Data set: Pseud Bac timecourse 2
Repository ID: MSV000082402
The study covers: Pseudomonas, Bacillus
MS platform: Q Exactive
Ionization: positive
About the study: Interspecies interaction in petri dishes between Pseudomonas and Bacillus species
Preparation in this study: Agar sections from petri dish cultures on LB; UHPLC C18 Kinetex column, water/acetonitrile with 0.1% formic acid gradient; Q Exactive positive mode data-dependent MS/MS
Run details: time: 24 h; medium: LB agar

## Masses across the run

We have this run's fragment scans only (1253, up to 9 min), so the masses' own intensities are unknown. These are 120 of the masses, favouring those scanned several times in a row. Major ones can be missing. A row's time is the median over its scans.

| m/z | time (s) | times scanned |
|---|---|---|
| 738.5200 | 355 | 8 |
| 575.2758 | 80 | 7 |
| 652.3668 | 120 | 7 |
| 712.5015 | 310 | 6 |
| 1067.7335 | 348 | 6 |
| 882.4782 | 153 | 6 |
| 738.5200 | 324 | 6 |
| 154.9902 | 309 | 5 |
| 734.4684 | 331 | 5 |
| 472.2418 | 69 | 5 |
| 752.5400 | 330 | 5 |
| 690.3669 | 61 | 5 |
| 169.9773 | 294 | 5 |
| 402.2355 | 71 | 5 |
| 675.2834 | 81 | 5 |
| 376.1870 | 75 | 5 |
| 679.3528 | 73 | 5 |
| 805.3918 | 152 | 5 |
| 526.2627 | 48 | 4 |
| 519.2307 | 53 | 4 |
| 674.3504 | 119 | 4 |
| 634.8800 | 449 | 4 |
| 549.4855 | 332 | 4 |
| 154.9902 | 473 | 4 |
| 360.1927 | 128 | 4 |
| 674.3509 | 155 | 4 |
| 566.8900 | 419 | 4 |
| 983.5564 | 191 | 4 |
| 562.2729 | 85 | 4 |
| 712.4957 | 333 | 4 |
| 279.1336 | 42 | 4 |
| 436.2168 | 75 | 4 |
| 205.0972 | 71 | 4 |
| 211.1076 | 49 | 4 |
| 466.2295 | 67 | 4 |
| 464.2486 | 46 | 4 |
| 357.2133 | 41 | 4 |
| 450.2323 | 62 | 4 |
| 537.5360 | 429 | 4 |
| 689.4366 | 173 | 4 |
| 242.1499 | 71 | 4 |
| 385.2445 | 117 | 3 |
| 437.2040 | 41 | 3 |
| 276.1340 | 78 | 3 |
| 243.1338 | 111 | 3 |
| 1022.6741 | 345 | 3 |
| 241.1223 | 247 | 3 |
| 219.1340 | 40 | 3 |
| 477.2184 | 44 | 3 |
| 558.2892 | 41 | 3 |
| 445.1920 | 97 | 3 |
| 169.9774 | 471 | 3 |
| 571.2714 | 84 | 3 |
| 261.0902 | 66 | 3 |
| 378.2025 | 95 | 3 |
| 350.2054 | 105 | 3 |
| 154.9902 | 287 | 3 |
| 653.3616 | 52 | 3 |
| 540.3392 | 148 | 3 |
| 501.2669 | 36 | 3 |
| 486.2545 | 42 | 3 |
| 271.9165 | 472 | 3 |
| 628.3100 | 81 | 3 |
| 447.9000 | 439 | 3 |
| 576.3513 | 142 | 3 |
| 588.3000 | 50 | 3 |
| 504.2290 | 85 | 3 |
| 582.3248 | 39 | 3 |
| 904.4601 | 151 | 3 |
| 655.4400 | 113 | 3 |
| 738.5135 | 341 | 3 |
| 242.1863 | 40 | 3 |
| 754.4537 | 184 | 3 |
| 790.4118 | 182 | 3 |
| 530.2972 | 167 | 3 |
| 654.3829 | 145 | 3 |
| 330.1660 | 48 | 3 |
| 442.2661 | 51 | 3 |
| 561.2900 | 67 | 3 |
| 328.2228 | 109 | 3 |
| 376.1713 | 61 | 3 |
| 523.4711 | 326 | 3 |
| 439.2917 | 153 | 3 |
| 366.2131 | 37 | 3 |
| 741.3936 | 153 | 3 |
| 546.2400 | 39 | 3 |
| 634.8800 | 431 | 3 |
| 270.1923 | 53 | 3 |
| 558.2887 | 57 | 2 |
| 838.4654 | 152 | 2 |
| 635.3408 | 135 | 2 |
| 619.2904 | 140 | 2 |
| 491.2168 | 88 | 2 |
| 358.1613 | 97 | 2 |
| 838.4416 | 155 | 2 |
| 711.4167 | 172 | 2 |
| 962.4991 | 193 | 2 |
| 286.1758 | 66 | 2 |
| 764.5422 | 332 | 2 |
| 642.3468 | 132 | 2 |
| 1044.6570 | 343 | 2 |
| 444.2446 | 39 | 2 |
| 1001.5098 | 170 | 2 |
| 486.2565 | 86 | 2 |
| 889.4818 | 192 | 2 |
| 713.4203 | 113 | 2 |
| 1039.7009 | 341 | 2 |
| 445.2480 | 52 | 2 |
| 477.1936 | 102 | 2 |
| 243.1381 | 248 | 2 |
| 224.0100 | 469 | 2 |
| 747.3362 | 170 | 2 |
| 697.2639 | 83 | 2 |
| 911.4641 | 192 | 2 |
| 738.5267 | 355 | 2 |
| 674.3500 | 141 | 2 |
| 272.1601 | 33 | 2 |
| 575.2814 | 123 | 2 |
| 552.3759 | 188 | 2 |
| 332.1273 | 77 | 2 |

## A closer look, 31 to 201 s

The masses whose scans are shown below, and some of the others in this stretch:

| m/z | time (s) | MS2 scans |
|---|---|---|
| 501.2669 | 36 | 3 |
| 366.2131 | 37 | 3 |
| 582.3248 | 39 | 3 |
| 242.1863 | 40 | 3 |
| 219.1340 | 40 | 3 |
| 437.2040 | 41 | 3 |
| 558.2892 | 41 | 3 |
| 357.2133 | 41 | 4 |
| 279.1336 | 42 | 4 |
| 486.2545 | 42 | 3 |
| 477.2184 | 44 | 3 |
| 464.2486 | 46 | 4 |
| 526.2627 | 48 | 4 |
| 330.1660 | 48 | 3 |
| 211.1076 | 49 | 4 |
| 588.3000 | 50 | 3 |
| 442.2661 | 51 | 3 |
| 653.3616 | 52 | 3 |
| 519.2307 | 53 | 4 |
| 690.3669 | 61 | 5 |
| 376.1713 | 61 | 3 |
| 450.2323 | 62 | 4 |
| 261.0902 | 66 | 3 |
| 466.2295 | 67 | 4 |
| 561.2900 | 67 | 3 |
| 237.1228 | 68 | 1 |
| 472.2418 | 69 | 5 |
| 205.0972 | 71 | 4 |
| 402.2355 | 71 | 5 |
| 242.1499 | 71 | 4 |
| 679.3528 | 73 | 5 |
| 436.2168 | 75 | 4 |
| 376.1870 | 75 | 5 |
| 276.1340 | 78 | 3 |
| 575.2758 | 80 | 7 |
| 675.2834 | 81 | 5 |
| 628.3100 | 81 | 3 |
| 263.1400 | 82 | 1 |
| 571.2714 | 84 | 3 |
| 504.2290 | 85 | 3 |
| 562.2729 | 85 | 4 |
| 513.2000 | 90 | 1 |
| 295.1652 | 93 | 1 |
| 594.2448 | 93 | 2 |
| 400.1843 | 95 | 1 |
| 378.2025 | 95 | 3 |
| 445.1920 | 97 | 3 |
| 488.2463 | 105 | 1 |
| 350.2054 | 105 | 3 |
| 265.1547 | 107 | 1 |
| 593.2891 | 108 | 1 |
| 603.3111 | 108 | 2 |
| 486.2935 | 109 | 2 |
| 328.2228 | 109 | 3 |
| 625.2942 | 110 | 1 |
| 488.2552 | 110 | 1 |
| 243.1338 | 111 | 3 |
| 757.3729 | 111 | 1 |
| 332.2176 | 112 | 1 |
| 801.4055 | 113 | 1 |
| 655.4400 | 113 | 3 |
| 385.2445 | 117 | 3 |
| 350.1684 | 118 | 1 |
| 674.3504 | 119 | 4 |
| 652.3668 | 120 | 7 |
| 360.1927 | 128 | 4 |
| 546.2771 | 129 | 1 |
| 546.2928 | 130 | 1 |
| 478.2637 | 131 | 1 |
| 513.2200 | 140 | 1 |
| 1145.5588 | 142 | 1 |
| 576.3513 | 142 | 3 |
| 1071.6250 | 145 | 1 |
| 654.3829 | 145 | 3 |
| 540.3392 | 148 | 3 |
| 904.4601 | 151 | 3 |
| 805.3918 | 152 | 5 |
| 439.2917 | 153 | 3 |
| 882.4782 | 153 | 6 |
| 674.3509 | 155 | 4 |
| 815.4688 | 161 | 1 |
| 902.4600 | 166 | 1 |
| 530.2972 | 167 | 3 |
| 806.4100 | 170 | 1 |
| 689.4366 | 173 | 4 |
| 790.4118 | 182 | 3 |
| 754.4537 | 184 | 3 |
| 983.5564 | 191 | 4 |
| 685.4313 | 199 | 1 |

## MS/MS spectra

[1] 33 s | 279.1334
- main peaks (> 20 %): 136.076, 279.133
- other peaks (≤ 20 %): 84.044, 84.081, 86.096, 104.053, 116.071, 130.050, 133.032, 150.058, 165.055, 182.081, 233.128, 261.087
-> Ion C14H19N2O4+, likely [M+H]+ of C14H18N2O4; structure open.
Peaks:
- 84.044 C4H6NO+
- 84.081 C5H10N+
- 86.096 C5H12N+
- 116.071 C5H10NO2+
- 130.050 C5H8NO3+
- 136.076 C8H10NO+
- 165.055 C9H9O3+
- 182.081 C9H12NO3+ (loss of C5H7NO)
- 233.128 C13H17N2O2+ (loss of CH2O2)
- 279.133 precursor

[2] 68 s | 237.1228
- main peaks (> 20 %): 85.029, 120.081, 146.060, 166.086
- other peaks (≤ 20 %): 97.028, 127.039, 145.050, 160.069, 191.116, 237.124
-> Ion C12H17N2O3+, likely [M+H]+ of C12H16N2O3; structure open. Class: Carboxylic acids and derivatives.
Chance of each structure for C12H16N2O3 [M+H]+:
- Ala-phe, CC(N)C(=O)NC(Cc1ccccc1)C(=O)O, p=30%
- none of these, p=70%
Peaks:
- 85.029 C4H5O2+
- 97.028 C5H5O2+
- 120.081 C8H10N+
- 127.039 C6H7O3+
- 146.060 C9H8NO+ (loss of C3H9NO2)
- 166.086 C9H12NO2+ (loss of C3H5NO)
- 237.124 precursor

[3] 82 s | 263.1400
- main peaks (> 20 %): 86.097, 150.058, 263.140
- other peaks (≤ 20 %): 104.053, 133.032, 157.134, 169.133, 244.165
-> Best formula C14H18N2O3 as [M+H]+; not identified further.
Peaks:
- 86.097 C5H12N+
- 263.140 precursor

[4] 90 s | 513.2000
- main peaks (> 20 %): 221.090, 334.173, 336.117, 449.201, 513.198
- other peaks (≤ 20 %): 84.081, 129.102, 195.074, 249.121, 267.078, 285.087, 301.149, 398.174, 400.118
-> Ion C20H34N4NaO8S+, likely [M+Na]+ of C20H34N4O8S; structure open.
Peaks:
- 84.081 C5H10N+
- 129.102 C6H13N2O+
- 195.074 C7H12N2NaO3+
- 221.090 C9H14N2NaO3+
- 249.121 C11H18N2NaO3+
- 334.173 C15H25N3NaO4+
- 336.117 C13H19N3NaO6+
- 449.201 C19H30N4NaO7+ (loss of CH4OS)
- 513.198 precursor

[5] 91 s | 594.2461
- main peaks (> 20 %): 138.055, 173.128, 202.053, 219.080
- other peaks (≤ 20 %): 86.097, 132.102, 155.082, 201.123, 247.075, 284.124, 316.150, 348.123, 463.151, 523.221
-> Ion C23H40N5O11S+, likely [M+H]+ of C23H39N5O11S; structure open.
Peaks:
- 86.097 C5H12N+
- 132.102 C6H14NO2+
- 138.055 C7H8NO2+
- 155.082 C7H11N2O2+
- 173.128 C8H17N2O2+
- 201.123 C9H17N2O3+
- 202.053 C8H12NO3S+
- 284.124 C12H18N3O5+
- 316.150 C13H22N3O6+
- 348.123 C13H22N3O6S+

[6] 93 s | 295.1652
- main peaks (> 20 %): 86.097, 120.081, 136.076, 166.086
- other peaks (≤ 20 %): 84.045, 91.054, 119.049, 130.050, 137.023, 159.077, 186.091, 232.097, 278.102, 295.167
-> [M+H]+ of C15H22N2O4. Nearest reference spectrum H-Tyr-Leu-OH, Oc1ccc(CC(N)C(=O)NC(CC(C)C)C(=O)O)cc1; the fit is partial, so an isomer is as likely.
Peaks:
- 84.045 C4H6NO+
- 86.097 C5H12N+
- 91.054 C7H7+
- 119.049 C8H7O+
- 120.081 C8H10N+
- 136.076 C8H10NO+
- 166.086 C9H12NO2+
- 295.167 precursor

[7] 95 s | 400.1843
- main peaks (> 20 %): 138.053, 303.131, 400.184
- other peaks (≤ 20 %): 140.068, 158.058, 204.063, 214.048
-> Tentatively Tyr-Val-Pro, CC(C)C(NC(=O)C(N)Cc1ccc(O)cc1)C(=O)N1CCCC1C(=O)O or a related isomer (C19H27N3O5, [M+Na]+).
Chance of each structure for C19H27N3O5 [M+Na]+:
- Tyr-Val-Pro, CC(C)C(NC(=O)C(N)Cc1ccc(O)cc1)C(=O)N1CCCC1C(=O)O, p=19%
- Val-Tyr-Pro, CC(C)C(N)C(=O)NC(Cc1ccc(O)cc1)C(=O)N1CCCC1C(=O)O, p=12%
- none of these, p=69%
Peaks:
- 138.053 C5H9NNaO2+
- 158.058 C8H9NNaO+
- 204.063 C9H11NNaO3+
- 214.048 C10H9NNaO3+
- 303.131 C14H20N2NaO4+ (loss of C5H7NO)
- 400.184 precursor

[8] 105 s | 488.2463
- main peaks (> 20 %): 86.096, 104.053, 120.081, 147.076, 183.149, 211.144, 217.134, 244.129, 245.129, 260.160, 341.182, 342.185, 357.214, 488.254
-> Low-mass fragments fit 147.076 C5H11N2O3+, 120.081 C8H10N+, 86.096 C5H12N+. No formula scored well. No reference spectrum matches.

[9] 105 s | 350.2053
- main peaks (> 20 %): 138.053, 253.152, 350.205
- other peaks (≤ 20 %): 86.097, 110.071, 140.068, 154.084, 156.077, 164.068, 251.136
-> The ion is C16H29N3NaO4+. May be an in-source fragment.
Peaks:
- 110.071 C5H8N3+
- 138.053 C5H9NNaO2+
- 140.068 C5H11NNaO2+
- 154.084 C6H13NNaO2+
- 156.077 C6H10N3O2+
- 164.068 C7H11NNaO2+
- 253.152 C11H22N2NaO3+ (loss of C5H7NO)
- 350.205 precursor

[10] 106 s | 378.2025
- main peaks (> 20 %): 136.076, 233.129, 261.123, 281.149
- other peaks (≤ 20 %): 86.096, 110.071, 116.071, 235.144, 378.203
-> Elutes with scan 7, and together they fit one molecule, C19H27N3O5, as [M+Na]+ there and [M+H]+ here. That would make the ion C19H28N3O5+.
Chance of each structure for C19H27N3O5 [M+H]+:
- Pro-Tyr-Val, CC(C)C(NC(=O)C(Cc1ccc(O)cc1)NC(=O)C1CCCN1)C(=O)O, p=48%
- none of these, p=52%
Peaks:
- 86.096 C5H12N+
- 116.071 C5H10NO2+
- 136.076 C8H10NO+
- 233.129 C13H17N2O2+
- 235.144 C13H19N2O2+
- 261.123 C14H17N2O3+
- 281.149 C14H21N2O4+ (loss of C5H7NO)
- 378.203 precursor

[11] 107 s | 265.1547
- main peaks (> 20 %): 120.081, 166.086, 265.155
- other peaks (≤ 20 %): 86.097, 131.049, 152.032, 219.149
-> Ion C14H21N2O3+, likely [M+H]+ of C14H20N2O3; structure open.
Peaks:
- 86.097 C5H12N+
- 120.081 C8H10N+
- 166.086 C9H12NO2+ (loss of C5H9NO)
- 219.149 C13H19N2O+ (loss of CH2O2)
- 265.155 precursor

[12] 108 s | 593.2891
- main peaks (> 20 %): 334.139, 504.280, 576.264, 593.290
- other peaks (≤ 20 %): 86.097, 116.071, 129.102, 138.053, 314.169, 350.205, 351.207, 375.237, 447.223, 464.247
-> Ion C25H42N6NaO9+, likely [M+Na]+ of C25H42N6O9; structure open. This scan alone may not settle the call.
Peaks:
- 86.097 C5H12N+
- 116.071 C5H10NO2+
- 129.102 C6H13N2O+
- 138.053 C5H9NNaO2+
- 314.169 C12H25N3NaO5+
- 334.139 C16H20N3O5+
- 351.207 C22H27N2O2+
- 464.247 C20H35N5NaO6+
- 576.264 C25H39N5NaO9+ (loss of NH3)
- 593.290 precursor

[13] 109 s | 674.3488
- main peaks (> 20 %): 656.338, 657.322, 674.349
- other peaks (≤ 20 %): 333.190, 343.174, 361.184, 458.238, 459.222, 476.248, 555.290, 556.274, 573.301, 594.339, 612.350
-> Best ion formula, uncertain: C30H49N7NaO9+.
Peaks:
- 555.290 C26H40N6NaO6+
- 612.350 C29H47N7NaO6+ (loss of CH2O3)
- 656.338 C30H47N7NaO8+ (loss of H2O)
- 657.322 C30H46N6NaO9+ (loss of NH3)
- 674.349 precursor

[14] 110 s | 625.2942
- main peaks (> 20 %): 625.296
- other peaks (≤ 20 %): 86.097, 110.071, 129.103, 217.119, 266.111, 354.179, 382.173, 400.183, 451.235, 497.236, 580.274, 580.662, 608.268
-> Ion C29H42N6NaO8+, likely [M+Na]+ of C29H42N6O8; structure open. This scan alone may not settle the call.
Chance of each structure for C29H42N6O8 [M+Na]+:
- CC(C)C(N)C(=O)N1CCCC1C(=O)NC(Cc1ccc(O)cc1)C(=O)N1CCCC1C(=O)NC(CCC(N)=O)C(=O)O, p=14%
- none of these, p=86%
Peaks:
- 86.097 C5H12N+
- 110.071 C5H8N3+
- 129.103 C6H13N2O+
- 266.111 C10H17N3NaO4+
- 354.179 C18H25N3NaO3+
- 580.274 C28H39N5NaO7+ (loss of CH3NO)
- 608.268 C29H39N5NaO8+ (loss of NH3)
- 625.296 precursor

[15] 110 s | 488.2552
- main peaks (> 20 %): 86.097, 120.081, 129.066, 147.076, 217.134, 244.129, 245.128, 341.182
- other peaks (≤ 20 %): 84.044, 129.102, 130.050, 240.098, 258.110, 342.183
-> Low-mass fragments fit 147.076 C5H11N2O3+, 130.050 C5H8NO3+, 129.102 C6H13N2O+, 129.066 C5H9N2O2+, 120.081 C8H10N+, 86.097 C5H12N+, 84.044 C4H6NO+. No formula scored well. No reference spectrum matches.

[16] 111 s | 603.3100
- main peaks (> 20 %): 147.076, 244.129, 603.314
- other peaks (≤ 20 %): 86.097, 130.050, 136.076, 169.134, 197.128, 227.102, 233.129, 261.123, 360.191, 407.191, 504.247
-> Elutes with scan 14, and the two masses fit one molecule, C29H42N6O8, as [M+Na]+ there and [M+H]+ here. [M+H]+ of C29H42N6O8; probably CC(C)C(N)C(=O)N1CCCC1C(=O)NC(Cc1ccc(O)cc1)C(=O)N1CCCC1C(=O)NC(CCC(N)=O)C(=O)O or a near isomer.
Peaks:
- 86.097 C5H12N+
- 130.050 C5H8NO3+
- 136.076 C8H10NO+
- 147.076 C5H11N2O3+
- 169.134 C9H17N2O+
- 197.128 C10H17N2O2+
- 227.102 C10H15N2O4+
- 233.129 C13H17N2O2+
- 244.129 C10H18N3O4+
- 261.123 C14H17N2O3+
- 360.191 C19H26N3O4+
- 407.191 C19H27N4O6+
- 603.314 precursor

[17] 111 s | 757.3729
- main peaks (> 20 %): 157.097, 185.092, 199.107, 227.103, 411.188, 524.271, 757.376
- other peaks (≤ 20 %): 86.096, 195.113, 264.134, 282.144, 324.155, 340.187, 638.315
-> Ion C32H53N8O13+, likely [M+H]+ of C32H52N8O13; structure open.
Peaks:
- 86.096 C5H12N+
- 157.097 C7H13N2O2+
- 185.092 C8H13N2O3+
- 195.113 C10H15N2O2+
- 199.107 C9H15N2O3+
- 227.103 C10H15N2O4+
- 264.134 C13H18N3O3+
- 282.144 C13H20N3O4+
- 324.155 C15H22N3O5+
- 638.315 C28H44N7O10+
- 757.376 precursor

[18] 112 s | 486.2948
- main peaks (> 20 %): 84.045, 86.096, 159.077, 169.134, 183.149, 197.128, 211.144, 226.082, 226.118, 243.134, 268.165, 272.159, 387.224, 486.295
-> Ion C22H40N5O7+, likely [M+H]+ of C22H39N5O7; structure open.
Peaks:
- 84.045 C4H6NO+
- 86.096 C5H12N+
- 159.077 C6H11N2O3+
- 169.134 C9H17N2O+
- 183.149 C10H19N2O+
- 197.128 C10H17N2O2+
- 211.144 C11H19N2O2+
- 226.082 C9H12N3O4+
- 226.118 C10H16N3O3+
- 243.134 C11H19N2O4+
- 268.165 C13H22N3O3+
- 272.159 C12H22N3O4+
- 387.224 C17H31N4O6+ (loss of C5H9NO)
- 486.295 precursor

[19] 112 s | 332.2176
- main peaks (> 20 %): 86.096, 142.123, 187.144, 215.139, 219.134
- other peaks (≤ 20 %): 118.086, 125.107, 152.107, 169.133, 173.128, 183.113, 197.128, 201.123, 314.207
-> Tentatively Ile-Thr-Val, CCC(C)C(N)C(=O)NC(C(=O)NC(C(=O)O)C(C)C)C(C)O or a related isomer (C15H29N3O5, [M+H]+).
Chance of each structure for C15H29N3O5 [M+H]+:
- Ile-Thr-Val, CCC(C)C(N)C(=O)NC(C(=O)NC(C(=O)O)C(C)C)C(C)O, p=41%
- Leu-Thr-Val, CC(C)CC(N)C(=O)NC(C(=O)NC(C(=O)O)C(C)C)C(C)O, p=7%
- none of these, p=52%
Peaks:
- 86.096 C5H12N+
- 118.086 C5H12NO2+
- 142.123 C8H16NO+
- 152.107 C9H14NO+
- 173.128 C8H17N2O2+
- 187.144 C9H19N2O2+
- 197.128 C10H17N2O2+
- 201.123 C9H17N2O3+
- 215.139 C10H19N2O3+
- 219.134 C9H19N2O4+
- 314.207 C15H28N3O4+ (loss of H2O)

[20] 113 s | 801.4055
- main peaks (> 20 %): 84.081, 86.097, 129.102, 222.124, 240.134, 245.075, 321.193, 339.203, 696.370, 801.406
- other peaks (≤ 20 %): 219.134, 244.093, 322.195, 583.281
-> Low-mass fragments fit 129.102 C6H13N2O+, 86.097 C5H12N+, 84.081 C5H10N+. No formula scored well. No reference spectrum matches.

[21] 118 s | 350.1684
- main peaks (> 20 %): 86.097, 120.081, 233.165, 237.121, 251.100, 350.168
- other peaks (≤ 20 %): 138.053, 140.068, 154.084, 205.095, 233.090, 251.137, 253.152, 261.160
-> Ion C15H25N3NaO5+, likely [M+Na]+ of C15H25N3O5; structure open.
Peaks:
- 86.097 C5H12N+
- 120.081 C8H10N+
- 138.053 C5H9NNaO2+
- 140.068 C5H11NNaO2+
- 154.084 C6H13NNaO2+
- 205.095 C9H14N2NaO2+
- 233.090 C10H14N2NaO3+
- 233.165 C14H21N2O+
- 237.121 C10H18N2NaO3+
- 251.100 C10H16N2NaO4+ (loss of C5H9NO)
- 251.137 C11H20N2NaO3+ (loss of C4H5NO2)
- 253.152 C11H22N2NaO3+ (loss of C4H3NO2)
- 261.160 C15H21N2O2+
- 350.168 precursor

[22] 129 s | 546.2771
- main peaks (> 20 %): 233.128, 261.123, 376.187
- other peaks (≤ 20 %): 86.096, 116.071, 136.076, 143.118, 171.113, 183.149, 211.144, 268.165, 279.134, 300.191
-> Low-mass fragments fit 171.113 C8H15N2O2+, 143.118 C7H15N2O+, 136.076 C8H10NO+, 116.071 C5H10NO2+. Formula candidates: C23H40N5O10+, score 0.14. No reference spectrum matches.

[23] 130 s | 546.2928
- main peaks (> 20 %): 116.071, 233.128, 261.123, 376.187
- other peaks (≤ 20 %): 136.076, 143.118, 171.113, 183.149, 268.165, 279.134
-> Ion C27H40N5O7+, likely [M+H]+ of C27H39N5O7; structure open. Class: Polypeptides.
Chance of each structure for C27H39N5O7 [M+H]+:
- CC(N)C(=O)NC(C(=O)N1CCCC1C(=O)NC(Cc1ccc(O)cc1)C(=O)N1CCCC1C(=O)O)C(C)C, p=9%
- CCC(C)C(NC(=O)CN)C(=O)N1CCCC1C(=O)NC(Cc1ccc(O)cc1)C(=O)N1CCCC1C(=O)O (in silico), p=3%
- none of these, p=88%
Peaks:
- 116.071 C5H10NO2+
- 136.076 C8H10NO+
- 143.118 C7H15N2O+
- 171.113 C8H15N2O2+
- 183.149 C10H19N2O+
- 233.128 C13H17N2O2+
- 261.123 C14H17N2O3+
- 268.165 C13H22N3O3+
- 279.134 C14H19N2O4+
- 376.187 C19H26N3O5+

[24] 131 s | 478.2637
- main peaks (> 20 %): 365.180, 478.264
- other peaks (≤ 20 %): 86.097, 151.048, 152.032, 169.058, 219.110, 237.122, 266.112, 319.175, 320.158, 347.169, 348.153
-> Ion C21H37N5NaO6+, likely [M+Na]+ of C21H37N5O6; structure open.
Peaks:
- 151.048 C5H8N2NaO2+
- 152.032 C5H7NNaO3+
- 169.058 C5H10N2NaO3+
- 219.110 C10H16N2NaO2+
- 237.122 C10H18N2NaO3+
- 266.112 C10H17N3NaO4+
- 319.175 C14H24N4NaO3+
- 347.169 C15H24N4NaO4+
- 348.153 C15H23N3NaO5+
- 365.180 C15H26N4NaO5+
- 478.264 precursor

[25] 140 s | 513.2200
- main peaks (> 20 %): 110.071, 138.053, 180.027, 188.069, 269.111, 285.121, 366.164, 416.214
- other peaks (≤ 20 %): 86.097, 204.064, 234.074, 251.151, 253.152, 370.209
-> Low-mass fragments fit 110.071 C5H8N3+, 86.097 C5H12N+. No formula scored well. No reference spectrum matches.

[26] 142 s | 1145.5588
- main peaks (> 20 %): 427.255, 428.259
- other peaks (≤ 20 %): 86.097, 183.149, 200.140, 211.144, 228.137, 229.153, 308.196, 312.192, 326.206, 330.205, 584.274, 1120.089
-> Ion C48H86N10NaO16S2+, likely [2M+Na]+ of C24H43N5O8S; structure open. Another ion of the same compound would help confirm this.
Peaks:
- 86.097 C5H12N+
- 183.149 C10H19N2O+
- 200.140 C9H18N3O2+
- 228.137 C13H19NNaO+

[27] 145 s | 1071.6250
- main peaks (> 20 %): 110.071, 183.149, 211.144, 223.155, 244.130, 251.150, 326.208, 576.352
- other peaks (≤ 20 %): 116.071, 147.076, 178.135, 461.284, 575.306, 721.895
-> Low-mass fragments fit 147.076 C5H11N2O3+, 116.071 C5H10NO2+, 110.071 C5H8N3+. No formula scored well. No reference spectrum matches.

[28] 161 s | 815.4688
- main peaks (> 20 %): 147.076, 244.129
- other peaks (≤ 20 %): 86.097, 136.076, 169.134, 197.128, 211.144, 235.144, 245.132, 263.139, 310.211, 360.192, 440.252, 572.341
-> Ion C40H63N8O10+, likely [M+H]+ of C40H62N8O10; structure open.
Peaks:
- 86.097 C5H12N+
- 136.076 C8H10NO+
- 147.076 C5H11N2O3+
- 169.134 C9H17N2O+
- 197.128 C10H17N2O2+
- 235.144 C13H19N2O2+
- 244.129 C10H18N3O4+
- 263.139 C14H19N2O3+

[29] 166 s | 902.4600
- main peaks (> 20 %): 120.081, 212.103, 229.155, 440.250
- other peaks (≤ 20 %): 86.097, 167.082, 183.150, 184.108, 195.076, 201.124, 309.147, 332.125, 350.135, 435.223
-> The ion is C42H64N9O13+. Class: Peptidomimetics.
Peaks:
- 86.097 C5H12N+
- 120.081 C8H10N+
- 167.082 C8H11N2O2+
- 183.150 C10H19N2O+
- 184.108 C8H14N3O2+
- 195.076 C9H11N2O3+
- 212.103 C9H14N3O3+
- 229.155 C11H21N2O3+

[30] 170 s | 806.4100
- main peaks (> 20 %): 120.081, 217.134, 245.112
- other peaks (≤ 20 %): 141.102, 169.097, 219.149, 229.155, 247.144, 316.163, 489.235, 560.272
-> Tentatively CC(NC(=O)C(NC(=O)C(N)Cc1ccccc1)C(C)C)C(=O)N1CCCC1C(=O)NC(Cc1ccccc1)C(=O)N1CCCC1C(=O)NC(CCC(=O)O)C(=O)O or a related isomer (C41H55N7O10, [M+H]+). Class: Carboxylic acids and derivatives.
Peaks:
- 120.081 C8H10N+
- 141.102 C7H13N2O+
- 169.097 C8H13N2O2+
- 217.134 C13H17N2O+
- 219.149 C13H19N2O+
- 229.155 C11H21N2O3+
- 245.112 C10H17N2O5+
- 247.144 C14H19N2O2+
- 489.235 C24H33N4O7+
- 560.272 C27H38N5O8+

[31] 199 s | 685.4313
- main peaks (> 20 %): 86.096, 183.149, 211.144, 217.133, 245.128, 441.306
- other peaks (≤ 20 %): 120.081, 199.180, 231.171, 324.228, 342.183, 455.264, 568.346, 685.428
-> Ion C36H57N6O7+, likely [M+H]+ of C36H56N6O7; structure open.
Peaks:
- 86.096 C5H12N+
- 120.081 C8H10N+
- 183.149 C10H19N2O+
- 199.180 C11H23N2O+
- 211.144 C11H19N2O2+
- 217.133 C13H17N2O+
- 231.171 C11H23N2O3+
- 245.128 C14H17N2O2+
- 324.228 C17H30N3O3+
- 441.306 C22H41N4O5+
- 455.264 C25H35N4O4+
- 685.428 precursor

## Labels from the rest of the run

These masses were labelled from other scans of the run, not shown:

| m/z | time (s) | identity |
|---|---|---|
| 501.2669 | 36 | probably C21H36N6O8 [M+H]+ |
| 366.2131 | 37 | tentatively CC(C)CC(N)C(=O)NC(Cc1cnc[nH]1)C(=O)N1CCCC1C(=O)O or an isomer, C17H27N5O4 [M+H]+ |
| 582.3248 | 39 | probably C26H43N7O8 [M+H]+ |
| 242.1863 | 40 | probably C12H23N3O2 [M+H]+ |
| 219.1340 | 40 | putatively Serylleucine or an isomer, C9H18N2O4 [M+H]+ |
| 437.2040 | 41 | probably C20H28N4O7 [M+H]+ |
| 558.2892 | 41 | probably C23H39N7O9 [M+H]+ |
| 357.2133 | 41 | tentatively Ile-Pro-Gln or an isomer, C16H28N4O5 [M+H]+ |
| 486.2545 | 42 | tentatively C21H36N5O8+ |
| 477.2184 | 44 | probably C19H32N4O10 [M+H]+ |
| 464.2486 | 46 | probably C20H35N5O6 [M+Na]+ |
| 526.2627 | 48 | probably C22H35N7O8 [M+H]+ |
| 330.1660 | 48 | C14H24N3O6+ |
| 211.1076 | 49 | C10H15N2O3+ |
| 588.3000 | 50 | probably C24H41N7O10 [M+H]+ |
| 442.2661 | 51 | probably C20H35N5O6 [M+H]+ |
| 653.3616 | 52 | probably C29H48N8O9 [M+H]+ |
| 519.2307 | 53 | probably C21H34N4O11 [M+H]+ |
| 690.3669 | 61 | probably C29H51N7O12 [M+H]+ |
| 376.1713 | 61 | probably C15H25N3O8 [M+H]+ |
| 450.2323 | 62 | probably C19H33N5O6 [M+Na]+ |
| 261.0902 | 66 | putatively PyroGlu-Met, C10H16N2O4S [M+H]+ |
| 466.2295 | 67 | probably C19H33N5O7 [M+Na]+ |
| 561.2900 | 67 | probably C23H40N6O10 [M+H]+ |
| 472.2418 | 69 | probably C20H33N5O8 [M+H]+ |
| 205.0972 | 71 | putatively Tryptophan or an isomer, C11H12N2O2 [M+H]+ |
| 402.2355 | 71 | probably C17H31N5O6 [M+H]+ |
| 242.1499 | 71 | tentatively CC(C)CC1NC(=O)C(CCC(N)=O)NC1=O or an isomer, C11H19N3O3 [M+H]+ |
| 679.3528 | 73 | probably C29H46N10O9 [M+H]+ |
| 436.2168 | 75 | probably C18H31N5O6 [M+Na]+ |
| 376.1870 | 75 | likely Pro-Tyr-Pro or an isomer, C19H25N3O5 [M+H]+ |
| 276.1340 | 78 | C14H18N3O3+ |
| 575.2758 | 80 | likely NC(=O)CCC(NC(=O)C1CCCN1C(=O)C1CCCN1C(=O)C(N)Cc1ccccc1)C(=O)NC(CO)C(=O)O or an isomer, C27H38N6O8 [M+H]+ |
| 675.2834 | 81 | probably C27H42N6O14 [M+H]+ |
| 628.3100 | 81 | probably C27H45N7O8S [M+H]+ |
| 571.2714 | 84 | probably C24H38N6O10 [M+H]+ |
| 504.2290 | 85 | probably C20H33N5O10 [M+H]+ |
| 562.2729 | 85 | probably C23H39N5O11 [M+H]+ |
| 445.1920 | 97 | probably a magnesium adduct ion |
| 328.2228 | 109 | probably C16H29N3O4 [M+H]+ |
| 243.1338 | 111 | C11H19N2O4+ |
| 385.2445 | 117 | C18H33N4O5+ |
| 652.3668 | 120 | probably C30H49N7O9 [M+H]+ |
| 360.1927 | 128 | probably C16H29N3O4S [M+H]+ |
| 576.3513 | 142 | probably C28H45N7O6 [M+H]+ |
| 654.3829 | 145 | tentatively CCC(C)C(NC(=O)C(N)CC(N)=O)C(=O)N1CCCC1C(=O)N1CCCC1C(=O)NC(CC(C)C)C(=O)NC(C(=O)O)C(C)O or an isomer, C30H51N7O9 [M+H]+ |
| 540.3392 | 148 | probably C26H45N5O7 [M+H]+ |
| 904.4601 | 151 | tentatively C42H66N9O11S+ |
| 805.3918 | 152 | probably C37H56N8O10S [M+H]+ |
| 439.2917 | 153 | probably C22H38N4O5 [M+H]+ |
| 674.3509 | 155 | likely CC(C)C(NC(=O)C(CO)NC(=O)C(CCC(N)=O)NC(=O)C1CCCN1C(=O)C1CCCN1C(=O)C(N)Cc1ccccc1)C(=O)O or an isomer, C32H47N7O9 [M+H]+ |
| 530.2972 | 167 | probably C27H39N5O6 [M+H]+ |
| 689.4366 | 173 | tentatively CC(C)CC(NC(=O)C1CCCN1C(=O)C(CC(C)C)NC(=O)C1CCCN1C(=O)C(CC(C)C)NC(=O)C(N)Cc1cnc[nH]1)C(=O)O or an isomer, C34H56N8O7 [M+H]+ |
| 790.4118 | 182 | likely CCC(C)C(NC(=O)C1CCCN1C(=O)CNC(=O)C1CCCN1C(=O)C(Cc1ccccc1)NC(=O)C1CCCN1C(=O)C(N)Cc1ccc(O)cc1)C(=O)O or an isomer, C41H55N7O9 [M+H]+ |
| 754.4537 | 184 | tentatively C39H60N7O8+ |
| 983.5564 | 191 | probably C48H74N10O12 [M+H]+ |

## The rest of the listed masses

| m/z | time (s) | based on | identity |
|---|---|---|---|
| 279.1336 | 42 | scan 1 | probably C14H18N2O4 [M+H]+ |
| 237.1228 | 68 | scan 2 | probably C12H16N2O3 [M+H]+ |
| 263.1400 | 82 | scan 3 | probably C14H18N2O3 [M+H]+ |
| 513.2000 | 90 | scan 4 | probably C20H34N4O8S [M+Na]+ |
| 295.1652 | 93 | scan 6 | tentatively H-Tyr-Leu-OH or an isomer, C15H22N2O4 [M+H]+ |
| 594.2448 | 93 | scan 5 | probably C23H39N5O11S [M+H]+ |
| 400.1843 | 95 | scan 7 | tentatively Tyr-Val-Pro or an isomer, C19H27N3O5 [M+Na]+ |
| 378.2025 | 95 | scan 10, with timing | probably [M+H]+ of the molecule that gives 400.1843 (tentatively Tyr-Val-Pro or an isomer) |
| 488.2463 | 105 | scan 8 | unassigned |
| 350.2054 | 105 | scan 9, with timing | probably [M+Na]+ of the molecule that gives 328.2228 (C16H29N3O4) |
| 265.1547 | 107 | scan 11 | probably C14H20N2O3 [M+H]+ |
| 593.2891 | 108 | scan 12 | probably C25H42N6O9 [M+Na]+ |
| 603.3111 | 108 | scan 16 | likely CC(C)C(N)C(=O)N1CCCC1C(=O)NC(Cc1ccc(O)cc1)C(=O)N1CCCC1C(=O)NC(CCC(N)=O)C(=O)O or an isomer, C29H42N6O8 [M+H]+ |
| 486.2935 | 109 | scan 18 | probably C22H39N5O7 [M+H]+ |
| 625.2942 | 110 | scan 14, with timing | probably [M+Na]+ of the molecule that gives 603.3111 (C29H42N6O8) |
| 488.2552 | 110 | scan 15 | unassigned |
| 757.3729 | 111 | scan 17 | probably C32H52N8O13 [M+H]+ |
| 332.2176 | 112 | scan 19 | tentatively Ile-Thr-Val or an isomer, C15H29N3O5 [M+H]+ |
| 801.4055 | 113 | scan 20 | unassigned |
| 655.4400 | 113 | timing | probably [2M+H]+ of the molecule that gives 328.2228 (C16H29N3O4) |
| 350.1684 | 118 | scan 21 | probably C15H25N3O5 [M+Na]+ |
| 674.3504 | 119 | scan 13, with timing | probably [M+Na]+ of the molecule that gives 652.3668 (C30H49N7O9) |
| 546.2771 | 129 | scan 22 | unassigned |
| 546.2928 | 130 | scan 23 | probably C27H39N5O7 [M+H]+ |
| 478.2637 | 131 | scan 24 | probably C21H37N5O6 [M+Na]+ |
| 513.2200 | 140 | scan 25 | unassigned |
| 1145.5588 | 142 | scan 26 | probably C24H43N5O8S [2M+Na]+ |
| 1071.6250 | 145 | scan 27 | unassigned |
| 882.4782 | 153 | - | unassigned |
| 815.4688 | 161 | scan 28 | probably C40H62N8O10 [M+H]+ |
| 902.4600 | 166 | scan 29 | C42H64N9O13+ |
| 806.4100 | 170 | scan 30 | tentatively CC(NC(=O)C(NC(=O)C(N)Cc1ccccc1)C(C)C)C(=O)N1CCCC1C(=O)NC(Cc1ccccc1)C(=O)N1CCCC1C(=O)NC(CCC(=O)O)C(=O)O or an isomer, C41H55N7O10 [M+H]+ |
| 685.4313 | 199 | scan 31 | probably C36H56N6O7 [M+H]+ |

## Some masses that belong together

- At 95 s, 2 masses probably come from one molecule, tentatively Tyr-Val-Pro or an isomer (C19H27N3O5): 400.1843 [M+Na]+ and 378.2025 [M+H]+.
- At 108 s, 2 masses probably come from one molecule, likely CC(C)C(N)C(=O)N1CCCC1C(=O)NC(Cc1ccc(O)cc1)C(=O)N1CCCC1C(=O)NC(CCC(N)=O)C(=O)O or an isomer (C29H42N6O8): 603.3111 [M+H]+ and 625.2942 [M+Na]+.
- At 109 s, 3 masses probably come from one molecule, C16H29N3O4: 328.2228 [M+H]+, 350.2054 [M+Na]+ and 655.4400 [2M+H]+.
- At 120 s, 2 masses probably come from one molecule, C30H49N7O9: 652.3668 [M+H]+ and 674.3504 [M+Na]+.